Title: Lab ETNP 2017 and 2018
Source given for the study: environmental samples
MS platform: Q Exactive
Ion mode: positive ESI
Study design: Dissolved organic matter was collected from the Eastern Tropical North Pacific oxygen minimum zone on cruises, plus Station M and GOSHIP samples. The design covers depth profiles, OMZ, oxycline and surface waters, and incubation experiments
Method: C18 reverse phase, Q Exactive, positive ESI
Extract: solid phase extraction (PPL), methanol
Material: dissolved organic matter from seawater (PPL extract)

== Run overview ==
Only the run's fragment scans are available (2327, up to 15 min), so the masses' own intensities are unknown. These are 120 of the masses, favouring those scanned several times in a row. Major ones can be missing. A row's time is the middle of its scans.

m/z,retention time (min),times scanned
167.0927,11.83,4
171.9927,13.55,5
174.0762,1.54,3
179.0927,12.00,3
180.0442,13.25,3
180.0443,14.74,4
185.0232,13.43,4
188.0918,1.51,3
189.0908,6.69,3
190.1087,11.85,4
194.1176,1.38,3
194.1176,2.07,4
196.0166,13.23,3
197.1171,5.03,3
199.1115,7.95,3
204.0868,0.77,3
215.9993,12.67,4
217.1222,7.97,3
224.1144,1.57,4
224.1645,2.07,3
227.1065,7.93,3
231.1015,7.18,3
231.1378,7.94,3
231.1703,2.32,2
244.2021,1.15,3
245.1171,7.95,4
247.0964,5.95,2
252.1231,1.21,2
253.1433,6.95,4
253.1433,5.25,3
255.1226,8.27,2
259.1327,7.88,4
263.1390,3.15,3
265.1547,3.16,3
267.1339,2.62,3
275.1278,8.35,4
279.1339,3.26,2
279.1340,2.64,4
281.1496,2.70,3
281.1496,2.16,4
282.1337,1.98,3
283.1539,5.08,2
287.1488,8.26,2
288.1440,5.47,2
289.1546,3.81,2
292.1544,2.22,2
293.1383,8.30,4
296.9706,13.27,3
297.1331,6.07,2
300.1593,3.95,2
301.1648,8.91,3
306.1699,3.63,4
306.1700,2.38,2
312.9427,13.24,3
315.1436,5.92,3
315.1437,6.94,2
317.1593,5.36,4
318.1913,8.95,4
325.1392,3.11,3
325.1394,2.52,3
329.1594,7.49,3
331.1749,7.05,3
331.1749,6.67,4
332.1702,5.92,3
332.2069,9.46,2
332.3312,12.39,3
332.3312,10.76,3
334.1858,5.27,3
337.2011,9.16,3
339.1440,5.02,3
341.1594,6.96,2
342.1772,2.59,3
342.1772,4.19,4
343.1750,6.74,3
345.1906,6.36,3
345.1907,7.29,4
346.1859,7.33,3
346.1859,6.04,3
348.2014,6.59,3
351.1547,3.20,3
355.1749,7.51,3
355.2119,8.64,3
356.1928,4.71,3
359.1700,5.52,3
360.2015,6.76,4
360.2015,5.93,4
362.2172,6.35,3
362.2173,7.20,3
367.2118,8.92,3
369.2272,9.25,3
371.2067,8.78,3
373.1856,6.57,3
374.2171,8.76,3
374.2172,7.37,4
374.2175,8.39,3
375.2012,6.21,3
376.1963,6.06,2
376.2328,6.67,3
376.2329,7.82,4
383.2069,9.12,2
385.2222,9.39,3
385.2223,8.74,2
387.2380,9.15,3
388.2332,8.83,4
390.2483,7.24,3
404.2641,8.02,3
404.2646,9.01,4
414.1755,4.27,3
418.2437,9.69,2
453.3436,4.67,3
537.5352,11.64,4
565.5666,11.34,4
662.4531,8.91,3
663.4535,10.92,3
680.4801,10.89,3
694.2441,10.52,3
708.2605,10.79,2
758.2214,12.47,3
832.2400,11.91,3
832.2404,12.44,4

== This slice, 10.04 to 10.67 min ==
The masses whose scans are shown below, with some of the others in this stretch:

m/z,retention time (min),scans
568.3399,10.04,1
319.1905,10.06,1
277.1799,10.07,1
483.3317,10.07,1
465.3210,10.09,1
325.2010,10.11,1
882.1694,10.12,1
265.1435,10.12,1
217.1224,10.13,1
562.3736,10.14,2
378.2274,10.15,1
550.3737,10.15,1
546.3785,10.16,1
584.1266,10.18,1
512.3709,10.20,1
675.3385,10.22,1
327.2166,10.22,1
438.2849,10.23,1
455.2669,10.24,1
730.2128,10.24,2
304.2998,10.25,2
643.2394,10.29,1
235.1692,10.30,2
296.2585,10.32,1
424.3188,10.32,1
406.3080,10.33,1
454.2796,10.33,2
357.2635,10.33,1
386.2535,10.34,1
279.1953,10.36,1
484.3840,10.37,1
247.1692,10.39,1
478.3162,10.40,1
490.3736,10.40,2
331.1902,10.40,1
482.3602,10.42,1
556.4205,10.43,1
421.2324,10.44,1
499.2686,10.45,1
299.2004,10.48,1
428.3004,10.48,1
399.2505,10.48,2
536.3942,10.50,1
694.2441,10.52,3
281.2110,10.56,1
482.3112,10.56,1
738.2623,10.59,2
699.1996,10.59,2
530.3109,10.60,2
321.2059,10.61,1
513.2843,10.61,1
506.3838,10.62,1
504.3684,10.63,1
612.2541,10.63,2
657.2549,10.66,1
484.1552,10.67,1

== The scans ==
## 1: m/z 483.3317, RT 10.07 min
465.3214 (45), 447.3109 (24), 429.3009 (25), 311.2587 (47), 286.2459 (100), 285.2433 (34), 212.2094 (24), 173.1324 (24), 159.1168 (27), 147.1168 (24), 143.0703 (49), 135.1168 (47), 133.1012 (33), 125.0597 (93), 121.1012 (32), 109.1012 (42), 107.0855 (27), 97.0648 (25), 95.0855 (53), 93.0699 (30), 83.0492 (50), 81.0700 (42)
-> The ion is C27H47O7+. (p = 0.99).
Assigned peaks:
- m/z 465.3214 C27H45O6+ (H2O lost)
- m/z 447.3109 C27H43O5+ (2 H2O lost)
- m/z 429.3009 C27H41O4+ (3 H2O lost)
- m/z 311.2587 C19H35O3+ (C8H12O4 lost)
- m/z 285.2433 C17H33O3+ (C10H14O4 lost)
- m/z 173.1324 C13H17+
- m/z 159.1168 C12H15+
- m/z 147.1168 C11H15+
- m/z 143.0703 C7H11O3+
- m/z 135.1168 C10H15+
- m/z 133.1012 C10H13+
- m/z 125.0597 C7H9O2+
- m/z 121.1012 C9H13+
- m/z 109.1012 C8H13+
- m/z 107.0855 C8H11+
- m/z 97.0648 C6H9O+
- m/z 95.0855 C7H11+
- m/z 93.0699 C7H9+
- m/z 83.0492 C5H7O+
- m/z 81.0700 C6H9+

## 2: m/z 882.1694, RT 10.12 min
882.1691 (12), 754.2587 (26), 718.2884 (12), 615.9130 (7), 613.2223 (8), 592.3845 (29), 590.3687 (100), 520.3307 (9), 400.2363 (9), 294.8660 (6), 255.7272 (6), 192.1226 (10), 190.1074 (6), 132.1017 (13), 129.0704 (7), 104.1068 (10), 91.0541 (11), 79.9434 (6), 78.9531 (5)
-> Fragments with one fitting formula: 132.1017 C6H14NO2+, 104.1068 C5H14NO+, 91.0541 C7H7+.

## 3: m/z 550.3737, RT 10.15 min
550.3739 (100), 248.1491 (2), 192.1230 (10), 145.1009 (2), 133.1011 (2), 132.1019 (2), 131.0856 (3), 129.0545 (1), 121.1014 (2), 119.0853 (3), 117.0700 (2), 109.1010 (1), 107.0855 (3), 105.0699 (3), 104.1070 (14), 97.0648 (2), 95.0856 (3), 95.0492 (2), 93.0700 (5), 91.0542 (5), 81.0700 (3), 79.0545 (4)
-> Best ion formula, uncertain: C31H52NO7+. (p = 0.76).
Assigned peaks:
- m/z 550.3739 C31H52NO7+ (precursor)
- m/z 248.1491 C11H22NO5+
- m/z 192.1230 C8H18NO4+
- m/z 145.1009 C11H13+
- m/z 133.1011 C10H13+
- m/z 132.1019 C6H14NO2+
- m/z 131.0856 C10H11+
- m/z 129.0545 C6H9O3+
- m/z 121.1014 C9H13+
- m/z 119.0853 C9H11+
- m/z 117.0700 C9H9+
- m/z 109.1010 C8H13+
- m/z 107.0855 C8H11+
- m/z 105.0699 C8H9+
- m/z 104.1070 C5H14NO+
- m/z 97.0648 C6H9O+
- m/z 95.0856 C7H11+
- m/z 95.0492 C6H7O+
- m/z 93.0700 C7H9+
- m/z 91.0542 C7H7+
- m/z 81.0700 C6H9+
- m/z 79.0545 C6H7+

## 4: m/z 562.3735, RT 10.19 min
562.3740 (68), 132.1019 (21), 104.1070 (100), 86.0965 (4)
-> [M+H]+ of C32H51NO7; a weak lead is LDGCC 22:6, CCC=CCC=CCC=CCC=CCC=CCC=CCCC(=O)OCC(O)COC(OCC[N+](C)(C)C)C(=O)[O-] or something close to it. (p = 0.67). Likely class: Glycerolipids.
Assigned peaks:
- m/z 562.3740 C32H52NO7+ (precursor)
- m/z 132.1019 C6H14NO2+
- m/z 104.1070 C5H14NO+

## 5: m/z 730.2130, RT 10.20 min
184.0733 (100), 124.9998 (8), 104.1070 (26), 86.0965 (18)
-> Fragments with one fitting formula: 104.1070 C5H14NO+, 86.0965 C5H12N+. Often a marker: 104.1070 (choline); isomers are possible.

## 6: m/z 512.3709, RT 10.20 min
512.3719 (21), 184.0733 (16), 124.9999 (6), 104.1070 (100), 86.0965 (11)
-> The ion is C25H55NO7P+. (p = 0.99). Likely class: Glycerophospholipids.
Assigned peaks:
- m/z 512.3719 C25H55NO7P+ (precursor)
- m/z 184.0733 C5H15NO4P+
- m/z 124.9999 C2H6O4P+
- m/z 104.1070 C5H14NO+
- m/z 86.0965 C5H12N+

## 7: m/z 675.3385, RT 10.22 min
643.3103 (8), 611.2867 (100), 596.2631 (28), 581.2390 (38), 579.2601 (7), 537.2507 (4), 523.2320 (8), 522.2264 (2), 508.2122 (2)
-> Best ion formula, uncertain: C37H47N4O8+. (p = 0.81). Likely class: Tetrapyrroles and derivatives.
Assigned peaks:
- m/z 611.2867 C35H39N4O6+
- m/z 579.2601 C34H35N4O5+
- m/z 523.2320 C30H35O8+ (C7H12N4 lost)

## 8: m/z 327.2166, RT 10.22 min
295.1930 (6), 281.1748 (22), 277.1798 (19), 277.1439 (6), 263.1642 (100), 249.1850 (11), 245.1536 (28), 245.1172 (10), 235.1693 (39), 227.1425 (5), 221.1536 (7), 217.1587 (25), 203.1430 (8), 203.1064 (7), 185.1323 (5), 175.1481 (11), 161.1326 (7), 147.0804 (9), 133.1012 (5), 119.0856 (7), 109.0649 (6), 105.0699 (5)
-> Likely formula C18H30O5 ([M+H]+, ion C18H31O5+). (p = 0.95).
Assigned peaks:
- m/z 281.1748 C16H25O4+ (C2H6O lost)
- m/z 277.1798 C17H25O3+
- m/z 263.1642 C16H23O3+
- m/z 249.1850 C16H25O2+ (C2H6O3 lost)
- m/z 245.1536 C16H21O2+
- m/z 235.1693 C15H23O2+ (C3H8O3 lost)
- m/z 227.1425 C16H19O+
- m/z 221.1536 C14H21O2+ (C4H10O3 lost)
- m/z 217.1587 C15H21O+
- m/z 175.1481 C13H19+ (C5H12O5 lost)
- m/z 161.1326 C12H17+ (C6H14O5 lost)
- m/z 147.0804 C10H11O+
- m/z 133.1012 C10H13+ (C8H18O5 lost)
- m/z 119.0856 C9H11+
- m/z 109.0649 C7H9O+
- m/z 105.0699 C8H9+

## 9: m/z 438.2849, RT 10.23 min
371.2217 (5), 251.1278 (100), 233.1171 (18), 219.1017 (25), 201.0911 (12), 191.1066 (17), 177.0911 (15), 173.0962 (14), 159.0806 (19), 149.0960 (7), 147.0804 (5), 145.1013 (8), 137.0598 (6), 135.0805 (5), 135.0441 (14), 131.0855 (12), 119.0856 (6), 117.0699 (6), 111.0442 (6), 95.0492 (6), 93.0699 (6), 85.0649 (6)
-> The ion is C24H40NO6+. (p = 1.00).
Assigned peaks:
- m/z 371.2217 C23H31O4+
- m/z 251.1278 C14H19O4+ (C10H21NO2 lost)
- m/z 233.1171 C14H17O3+
- m/z 219.1017 C13H15O3+
- m/z 201.0911 C13H13O2+
- m/z 191.1066 C12H15O2+
- m/z 177.0911 C11H13O2+
- m/z 173.0962 C12H13O+
- m/z 159.0806 C11H11O+
- m/z 149.0960 C10H13O+
- m/z 147.0804 C10H11O+
- m/z 145.1013 C11H13+
- m/z 137.0598 C8H9O2+
- m/z 135.0805 C9H11O+
- m/z 135.0441 C8H7O2+
- m/z 131.0855 C10H11+
- m/z 119.0856 C9H11+
- m/z 117.0699 C9H9+
- m/z 111.0442 C6H7O2+
- m/z 95.0492 C6H7O+
- m/z 93.0699 C7H9+
- m/z 85.0649 C5H9O+

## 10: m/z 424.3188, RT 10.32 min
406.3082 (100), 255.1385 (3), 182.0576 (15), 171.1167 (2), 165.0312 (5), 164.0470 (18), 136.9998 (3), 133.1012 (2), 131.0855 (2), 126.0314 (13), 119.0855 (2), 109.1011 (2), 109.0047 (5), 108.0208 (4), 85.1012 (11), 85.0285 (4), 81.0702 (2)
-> Likely formula C21H46NO5P ([M+H]+, ion C21H47NO5P+). (p = 0.96).
Assigned peaks:
- m/z 406.3082 C21H45NO4P+ (H2O lost)
- m/z 182.0576 C5H13NO4P+
- m/z 165.0312 C5H10O4P+
- m/z 164.0470 C5H11NO3P+
- m/z 126.0314 C2H9NO3P+
- m/z 109.0047 C2H6O3P+
- m/z 85.1012 C6H13+
Possible structures for C21H46NO5P [M+H]+ (probability):
- CCCCCCCCCCCCCCCCOCC(O)COP(=O)(O)CCN (in silico) (0.17)
- none of these (0.83)

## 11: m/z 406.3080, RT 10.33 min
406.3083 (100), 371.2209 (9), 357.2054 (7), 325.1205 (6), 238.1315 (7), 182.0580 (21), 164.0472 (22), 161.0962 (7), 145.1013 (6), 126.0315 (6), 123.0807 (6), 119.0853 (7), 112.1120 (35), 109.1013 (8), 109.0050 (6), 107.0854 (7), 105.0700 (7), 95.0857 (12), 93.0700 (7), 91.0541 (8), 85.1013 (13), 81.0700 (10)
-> The ion is C21H45NO4P+. Another ion of the same compound would help confirm this. (p = 0.92).
Assigned peaks:
- m/z 406.3083 C21H45NO4P+ (precursor)
- m/z 182.0580 C5H13NO4P+
- m/z 164.0472 C5H11NO3P+
- m/z 161.0962 C11H13O+
- m/z 145.1013 C11H13+
- m/z 126.0315 C2H9NO3P+
- m/z 123.0807 C8H11O+
- m/z 119.0853 C9H11+
- m/z 112.1120 C7H14N+
- m/z 109.1013 C8H13+
- m/z 109.0050 C2H6O3P+
- m/z 107.0854 C8H11+
- m/z 105.0700 C8H9+
- m/z 95.0857 C7H11+
- m/z 93.0700 C7H9+
- m/z 91.0541 C7H7+
- m/z 85.1013 C6H13+
- m/z 81.0700 C6H9+

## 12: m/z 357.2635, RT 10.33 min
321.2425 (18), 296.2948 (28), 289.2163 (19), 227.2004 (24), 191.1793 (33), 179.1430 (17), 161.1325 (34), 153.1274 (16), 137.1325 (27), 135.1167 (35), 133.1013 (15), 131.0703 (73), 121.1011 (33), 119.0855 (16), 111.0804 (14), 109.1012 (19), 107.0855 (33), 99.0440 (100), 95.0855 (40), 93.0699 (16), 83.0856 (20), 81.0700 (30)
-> Likely formula C20H36O5 ([M+H]+, ion C20H37O5+). (p = 0.95).
Assigned peaks:
- m/z 321.2425 C20H33O3+ (2 H2O lost)
- m/z 289.2163 C19H29O2+
- m/z 227.2004 C14H27O2+ (C6H10O3 lost)
- m/z 191.1793 C14H23+ (C6H14O5 lost)
- m/z 179.1430 C12H19O+ (C8H18O4 lost)
- m/z 161.1325 C12H17+
- m/z 153.1274 C10H17O+
- m/z 137.1325 C10H17+
- m/z 135.1167 C10H15+
- m/z 133.1013 C10H13+
- m/z 131.0703 C6H11O3+
- m/z 121.1011 C9H13+
- m/z 119.0855 C9H11+
- m/z 111.0804 C7H11O+
- m/z 109.1012 C8H13+
- m/z 107.0855 C8H11+
- m/z 99.0440 C5H7O2+
- m/z 95.0855 C7H11+
- m/z 93.0699 C7H9+
- m/z 83.0856 C6H11+
- m/z 81.0700 C6H9+
Possible structures for C20H36O5 [M+H]+ (probability):
- CCC1OC(=O)C(C)C(O)C(C)C(O)C(C)CC(C)C(=O)CCC1C (0.06)
- CCC1OC(=O)C(C)C(O)C(C)C(O)C(C)CCC(=O)C(C)CC1C (0.05)
- none of these (0.89)

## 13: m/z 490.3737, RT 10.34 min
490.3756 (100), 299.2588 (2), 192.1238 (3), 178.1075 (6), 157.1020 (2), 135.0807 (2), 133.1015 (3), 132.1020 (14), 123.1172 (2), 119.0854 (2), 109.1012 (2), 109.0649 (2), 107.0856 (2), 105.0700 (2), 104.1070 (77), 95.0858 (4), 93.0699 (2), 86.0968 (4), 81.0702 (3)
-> Likely LDGCC 16:0, CCCCCCCCCCCCCCCC(=O)OCC(O)COC(OCC[N+](C)(C)C)C(=O)[O-] or a close isomer (C26H51NO7, [M+H]+). (p = 0.79).
Assigned peaks:
- m/z 490.3756 C26H52NO7+ (precursor)
- m/z 178.1075 C7H16NO4+
- m/z 132.1020 C6H14NO2+
- m/z 104.1070 C5H14NO+
- m/z 95.0858 C7H11+
- m/z 86.0968 C5H12N+

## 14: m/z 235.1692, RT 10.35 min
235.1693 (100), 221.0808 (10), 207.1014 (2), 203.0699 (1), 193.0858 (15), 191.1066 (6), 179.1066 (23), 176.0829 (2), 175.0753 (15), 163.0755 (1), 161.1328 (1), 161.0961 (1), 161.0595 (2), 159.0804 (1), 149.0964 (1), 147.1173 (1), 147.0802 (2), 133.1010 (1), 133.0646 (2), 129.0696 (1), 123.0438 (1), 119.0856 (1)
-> The ion is C15H23O2+.

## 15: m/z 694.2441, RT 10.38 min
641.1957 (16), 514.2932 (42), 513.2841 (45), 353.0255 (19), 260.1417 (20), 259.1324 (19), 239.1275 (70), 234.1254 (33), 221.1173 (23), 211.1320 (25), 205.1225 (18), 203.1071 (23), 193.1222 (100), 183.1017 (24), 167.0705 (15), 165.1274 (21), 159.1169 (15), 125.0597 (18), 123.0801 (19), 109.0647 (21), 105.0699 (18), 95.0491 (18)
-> Fragments with one fitting formula: 167.0705 C9H11O3+, 165.1274 C11H17O+, 159.1169 C12H15+, 125.0597 C7H9O2+, 123.0801 C8H11O+, 109.0647 C7H9O+, 105.0699 C8H9+, 95.0491 C6H7O+.

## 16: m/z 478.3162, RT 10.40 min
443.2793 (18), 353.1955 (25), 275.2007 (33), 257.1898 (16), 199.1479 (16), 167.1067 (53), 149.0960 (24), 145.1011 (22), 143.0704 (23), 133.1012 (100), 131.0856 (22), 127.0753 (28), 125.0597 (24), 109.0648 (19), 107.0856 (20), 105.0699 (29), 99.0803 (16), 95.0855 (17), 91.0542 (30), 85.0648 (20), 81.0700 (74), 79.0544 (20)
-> The ion is C27H44NO6+. (p = 0.99).
Assigned peaks:
- m/z 443.2793 C27H39O5+ (H2O + NH3 lost)
- m/z 353.1955 C19H29O6+ (C8H15N lost)
- m/z 275.2007 C18H27O2+
- m/z 257.1898 C18H25O+
- m/z 199.1479 C15H19+
- m/z 167.1067 C10H15O2+
- m/z 149.0960 C10H13O+
- m/z 145.1011 C11H13+
- m/z 143.0704 C7H11O3+
- m/z 133.1012 C10H13+
- m/z 131.0856 C10H11+
- m/z 127.0753 C7H11O2+
- m/z 125.0597 C7H9O2+
- m/z 109.0648 C7H9O+
- m/z 107.0856 C8H11+
- m/z 105.0699 C8H9+
- m/z 99.0803 C6H11O+
- m/z 95.0855 C7H11+
- m/z 91.0542 C7H7+
- m/z 85.0648 C5H9O+
- m/z 81.0700 C6H9+
- m/z 79.0544 C6H7+

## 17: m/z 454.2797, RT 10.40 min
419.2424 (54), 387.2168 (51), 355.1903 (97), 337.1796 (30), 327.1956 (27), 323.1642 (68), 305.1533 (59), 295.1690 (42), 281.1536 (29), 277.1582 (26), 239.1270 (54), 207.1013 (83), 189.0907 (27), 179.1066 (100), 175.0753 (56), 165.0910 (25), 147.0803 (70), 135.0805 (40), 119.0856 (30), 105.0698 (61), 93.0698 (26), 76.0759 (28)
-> The ion is C24H40NO7+. (p = 0.99).
Assigned peaks:
- m/z 419.2424 C24H35O6+ (H2O + NH3 lost)
- m/z 387.2168 C23H31O5+
- m/z 355.1903 C22H27O4+
- m/z 337.1796 C22H25O3+
- m/z 327.1956 C21H27O3+
- m/z 323.1642 C21H23O3+
- m/z 239.1270 C13H19O4+
- m/z 207.1013 C12H15O3+
- m/z 189.0907 C12H13O2+
- m/z 179.1066 C11H15O2+
- m/z 175.0753 C11H11O2+
- m/z 165.0910 C10H13O2+
- m/z 147.0803 C10H11O+
- m/z 135.0805 C9H11O+
- m/z 119.0856 C9H11+
- m/z 105.0698 C8H9+
- m/z 93.0698 C7H9+

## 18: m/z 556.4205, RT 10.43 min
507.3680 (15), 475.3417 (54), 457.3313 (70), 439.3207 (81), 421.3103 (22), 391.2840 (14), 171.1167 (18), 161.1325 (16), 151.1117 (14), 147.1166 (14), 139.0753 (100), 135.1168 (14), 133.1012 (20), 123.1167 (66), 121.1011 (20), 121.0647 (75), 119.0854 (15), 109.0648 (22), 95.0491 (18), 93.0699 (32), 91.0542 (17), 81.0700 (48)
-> Likely formula C31H54O7 ([M+NH4]+, ion C31H58NO7+). (p = 0.97).
Assigned peaks:
- m/z 507.3680 C30H51O6+
- m/z 475.3417 C29H47O5+
- m/z 457.3313 C29H45O4+
- m/z 439.3207 C29H43O3+
- m/z 171.1167 C13H15+
- m/z 161.1325 C12H17+
- m/z 151.1117 C10H15O+
- m/z 147.1166 C11H15+
- m/z 139.0753 C8H11O2+
- m/z 135.1168 C10H15+
- m/z 133.1012 C10H13+
- m/z 123.1167 C9H15+
- m/z 121.1011 C9H13+
- m/z 121.0647 C8H9O+
- m/z 119.0854 C9H11+
- m/z 109.0648 C7H9O+
- m/z 95.0491 C6H7O+
- m/z 93.0699 C7H9+
- m/z 91.0542 C7H7+
- m/z 81.0700 C6H9+

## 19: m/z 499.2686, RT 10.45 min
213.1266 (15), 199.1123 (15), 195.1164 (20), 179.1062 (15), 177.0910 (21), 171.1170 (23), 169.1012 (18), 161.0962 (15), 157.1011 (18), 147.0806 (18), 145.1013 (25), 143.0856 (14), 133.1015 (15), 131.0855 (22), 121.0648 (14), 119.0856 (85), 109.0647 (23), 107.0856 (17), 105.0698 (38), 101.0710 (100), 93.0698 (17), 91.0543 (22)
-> The ion is C29H39O7+. (p = 0.97).
Assigned peaks:
- m/z 213.1266 C15H17O+
- m/z 199.1123 C14H15O+
- m/z 195.1164 C15H15+
- m/z 179.1062 C11H15O2+
- m/z 177.0910 C11H13O2+
- m/z 171.1170 C13H15+
- m/z 169.1012 C13H13+
- m/z 161.0962 C11H13O+
- m/z 157.1011 C12H13+
- m/z 147.0806 C10H11O+
- m/z 145.1013 C11H13+
- m/z 143.0856 C11H11+
- m/z 133.1015 C10H13+
- m/z 131.0855 C10H11+
- m/z 121.0648 C8H9O+
- m/z 119.0856 C9H11+
- m/z 109.0647 C7H9O+
- m/z 107.0856 C8H11+
- m/z 105.0698 C8H9+
- m/z 93.0698 C7H9+
- m/z 91.0543 C7H7+

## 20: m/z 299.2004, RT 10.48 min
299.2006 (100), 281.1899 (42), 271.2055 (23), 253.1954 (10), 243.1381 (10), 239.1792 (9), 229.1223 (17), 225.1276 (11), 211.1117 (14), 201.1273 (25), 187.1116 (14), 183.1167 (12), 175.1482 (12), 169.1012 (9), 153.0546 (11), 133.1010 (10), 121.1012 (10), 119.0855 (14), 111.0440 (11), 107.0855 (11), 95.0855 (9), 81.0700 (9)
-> The ion is C20H27O2+. (p = 1.00).
Assigned peaks:
- m/z 299.2006 C20H27O2+ (precursor)
- m/z 281.1899 C20H25O+ (H2O lost)
- m/z 271.2055 C19H27O+ (CO lost)
- m/z 253.1954 C19H25+ (CH2O2 lost)
- m/z 243.1381 C16H19O2+ (C4H8 lost)
- m/z 239.1792 C18H23+ (C2H4O2 lost)
- m/z 229.1223 C15H17O2+ (C5H10 lost)
- m/z 225.1276 C16H17O+ (C4H10O lost)
- m/z 211.1117 C15H15O+ (C5H12O lost)
- m/z 201.1273 C14H17O+ (C6H10O lost)
- m/z 187.1116 C13H15O+ (C7H12O lost)
- m/z 183.1167 C14H15+ (C6H12O2 lost)
- m/z 175.1482 C13H19+ (C7H8O2 lost)
- m/z 169.1012 C13H13+ (C7H14O2 lost)
- m/z 133.1010 C10H13+ (C10H14O2 lost)
- m/z 121.1012 C9H13+ (C11H14O2 lost)
- m/z 119.0855 C9H11+ (C11H16O2 lost)
- m/z 111.0440 C6H7O2+ (C14H20 lost)
- m/z 107.0855 C8H11+ (C12H16O2 lost)
- m/z 95.0855 C7H11+
- m/z 81.0700 C6H9+

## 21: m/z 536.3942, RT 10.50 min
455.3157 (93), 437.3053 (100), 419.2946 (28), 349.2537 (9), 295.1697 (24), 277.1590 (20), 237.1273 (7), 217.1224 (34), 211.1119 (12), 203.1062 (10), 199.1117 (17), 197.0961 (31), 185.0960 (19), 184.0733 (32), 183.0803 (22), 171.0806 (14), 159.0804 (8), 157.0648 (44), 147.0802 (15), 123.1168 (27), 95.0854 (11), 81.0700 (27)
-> Ranked ion formulas (unconfirmed): C31H54NO6+, score 0.89. If C31H54NO6+: assigned ions: 455.3157 C29H43O4+, 437.3053 C29H41O3+, 419.2946 C29H39O2+, 277.1590 C20H21O+, 237.1273 C17H17O+, 217.1224 C14H17O2+, 211.1119 C15H15O+, 203.1062 C13H15O2+, 199.1117 C14H15O+, 197.0961 C14H13O+, 185.0960 C13H13O+, 183.0803 C13H11O+, 171.0806 C12H11O+, 159.0804 C11H11O+, 157.0648 C11H9O+, 147.0802 C10H11O+, 123.1168 C9H15+, 95.0854 C7H11+, 81.0700 C6H9+.

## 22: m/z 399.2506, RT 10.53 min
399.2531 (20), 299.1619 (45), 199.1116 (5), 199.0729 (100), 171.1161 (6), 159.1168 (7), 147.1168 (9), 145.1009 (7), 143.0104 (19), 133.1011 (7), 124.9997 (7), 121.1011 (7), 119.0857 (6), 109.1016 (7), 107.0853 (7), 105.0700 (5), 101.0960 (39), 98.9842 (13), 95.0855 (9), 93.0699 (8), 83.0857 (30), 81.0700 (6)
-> [M+H]+ of C18H39O7P, probably Tri(butoxyethyl)phosphate, CCCCOCCOP(=O)(OCCOCCCC)OCCOCCCC. (p = 0.89). Likely class: Organic phosphoric acids and derivatives.
Assigned peaks:
- m/z 399.2531 C18H40O7P+ (precursor)
- m/z 299.1619 C12H28O6P+ from *OP(=O)(OCCOCCCC)OCCOCCCC
- m/z 199.1116 C14H15O+
- m/z 199.0729 C6H16O5P+
- m/z 171.1161 C13H15+
- m/z 159.1168 C12H15+
- m/z 147.1168 C11H15+
- m/z 145.1009 C11H13+
- m/z 143.0104 C2H8O5P+
- m/z 133.1011 C10H13+
- m/z 124.9997 C2H6O4P+
- m/z 121.1011 C9H13+
- m/z 119.0857 C9H11+
- m/z 109.1016 C8H13+
- m/z 107.0853 C8H11+
- m/z 105.0700 C8H9+
- m/z 101.0960 C6H13O+ from *CCOCCCC
- m/z 98.9842 H4O4P+
- m/z 95.0855 C7H11+
- m/z 93.0699 C7H9+
- m/z 83.0857 C6H11+
- m/z 81.0700 C6H9+
Possible structures for C18H39O7P [M+H]+ (probability):
- Tri(butoxyethyl)phosphate, CCCCOCCOP(=O)(OCCOCCCC)OCCOCCCC (0.89)
- none of these (0.11)

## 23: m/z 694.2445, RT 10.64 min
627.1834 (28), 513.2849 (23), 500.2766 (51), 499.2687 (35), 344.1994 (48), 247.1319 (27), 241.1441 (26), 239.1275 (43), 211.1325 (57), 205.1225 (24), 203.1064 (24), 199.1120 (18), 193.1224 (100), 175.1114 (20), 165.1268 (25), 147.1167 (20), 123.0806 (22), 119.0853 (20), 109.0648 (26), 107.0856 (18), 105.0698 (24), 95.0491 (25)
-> Fragments with one fitting formula: 147.1167 C11H15+, 123.0806 C8H11O+, 119.0853 C9H11+, 109.0648 C7H9O+, 107.0856 C8H11+, 105.0698 C8H9+, 95.0491 C6H7O+.

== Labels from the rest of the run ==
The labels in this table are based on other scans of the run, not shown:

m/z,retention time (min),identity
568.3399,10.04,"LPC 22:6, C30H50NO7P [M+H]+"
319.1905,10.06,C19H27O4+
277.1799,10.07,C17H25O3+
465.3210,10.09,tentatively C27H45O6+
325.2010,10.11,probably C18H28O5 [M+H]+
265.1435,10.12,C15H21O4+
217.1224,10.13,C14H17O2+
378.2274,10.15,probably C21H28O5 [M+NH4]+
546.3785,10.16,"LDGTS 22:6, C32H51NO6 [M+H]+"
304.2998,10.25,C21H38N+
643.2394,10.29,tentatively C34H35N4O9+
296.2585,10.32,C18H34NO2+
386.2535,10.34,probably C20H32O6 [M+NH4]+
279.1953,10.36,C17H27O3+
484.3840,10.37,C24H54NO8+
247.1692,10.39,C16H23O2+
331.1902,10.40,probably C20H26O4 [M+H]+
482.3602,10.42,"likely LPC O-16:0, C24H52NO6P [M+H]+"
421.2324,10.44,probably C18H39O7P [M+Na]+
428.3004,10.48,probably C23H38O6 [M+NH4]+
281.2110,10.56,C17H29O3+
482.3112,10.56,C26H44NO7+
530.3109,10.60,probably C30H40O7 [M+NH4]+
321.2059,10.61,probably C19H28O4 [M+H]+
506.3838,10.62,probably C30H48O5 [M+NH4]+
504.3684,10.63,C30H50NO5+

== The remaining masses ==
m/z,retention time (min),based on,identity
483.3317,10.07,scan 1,C27H47O7+
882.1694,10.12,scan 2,unknown
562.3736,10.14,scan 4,"tentatively LDGCC 22:6 or an isomer, C32H51NO7 [M+H]+"
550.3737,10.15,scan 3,tentatively C31H52NO7+
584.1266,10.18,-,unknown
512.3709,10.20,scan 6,C25H55NO7P+
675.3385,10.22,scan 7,tentatively C37H47N4O8+
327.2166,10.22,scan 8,probably C18H30O5 [M+H]+
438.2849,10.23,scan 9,C24H40NO6+
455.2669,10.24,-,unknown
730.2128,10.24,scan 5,unknown
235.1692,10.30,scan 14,probably C15H23O2+
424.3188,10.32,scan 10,probably C21H46NO5P [M+H]+
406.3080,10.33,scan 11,probably C21H45NO4P+
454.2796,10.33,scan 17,C24H40NO7+
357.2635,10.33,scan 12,probably C20H36O5 [M+H]+
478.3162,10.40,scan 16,C27H44NO6+
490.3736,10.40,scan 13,"likely LDGCC 16:0 or an isomer, C26H51NO7 [M+H]+"
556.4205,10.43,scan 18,probably C31H54O7 [M+NH4]+
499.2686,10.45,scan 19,C29H39O7+
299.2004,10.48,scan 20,C20H27O2+
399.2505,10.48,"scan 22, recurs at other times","likely Tri(butoxyethyl)phosphate, C18H39O7P [M+H]+, usually a lab contaminant (perhaps background, or a peak's tail)"
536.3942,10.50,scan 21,unknown
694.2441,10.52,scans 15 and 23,unknown
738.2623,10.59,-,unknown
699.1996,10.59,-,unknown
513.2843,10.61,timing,probably [M+H]+ of the molecule that gives 530.3109 (C30H40O7)
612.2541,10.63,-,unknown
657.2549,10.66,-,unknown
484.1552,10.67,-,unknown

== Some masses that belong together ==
- At 10.60 min, 2 masses probably come from one molecule, C30H40O7: 530.3109 [M+NH4]+ and 513.2843 [M+H]+.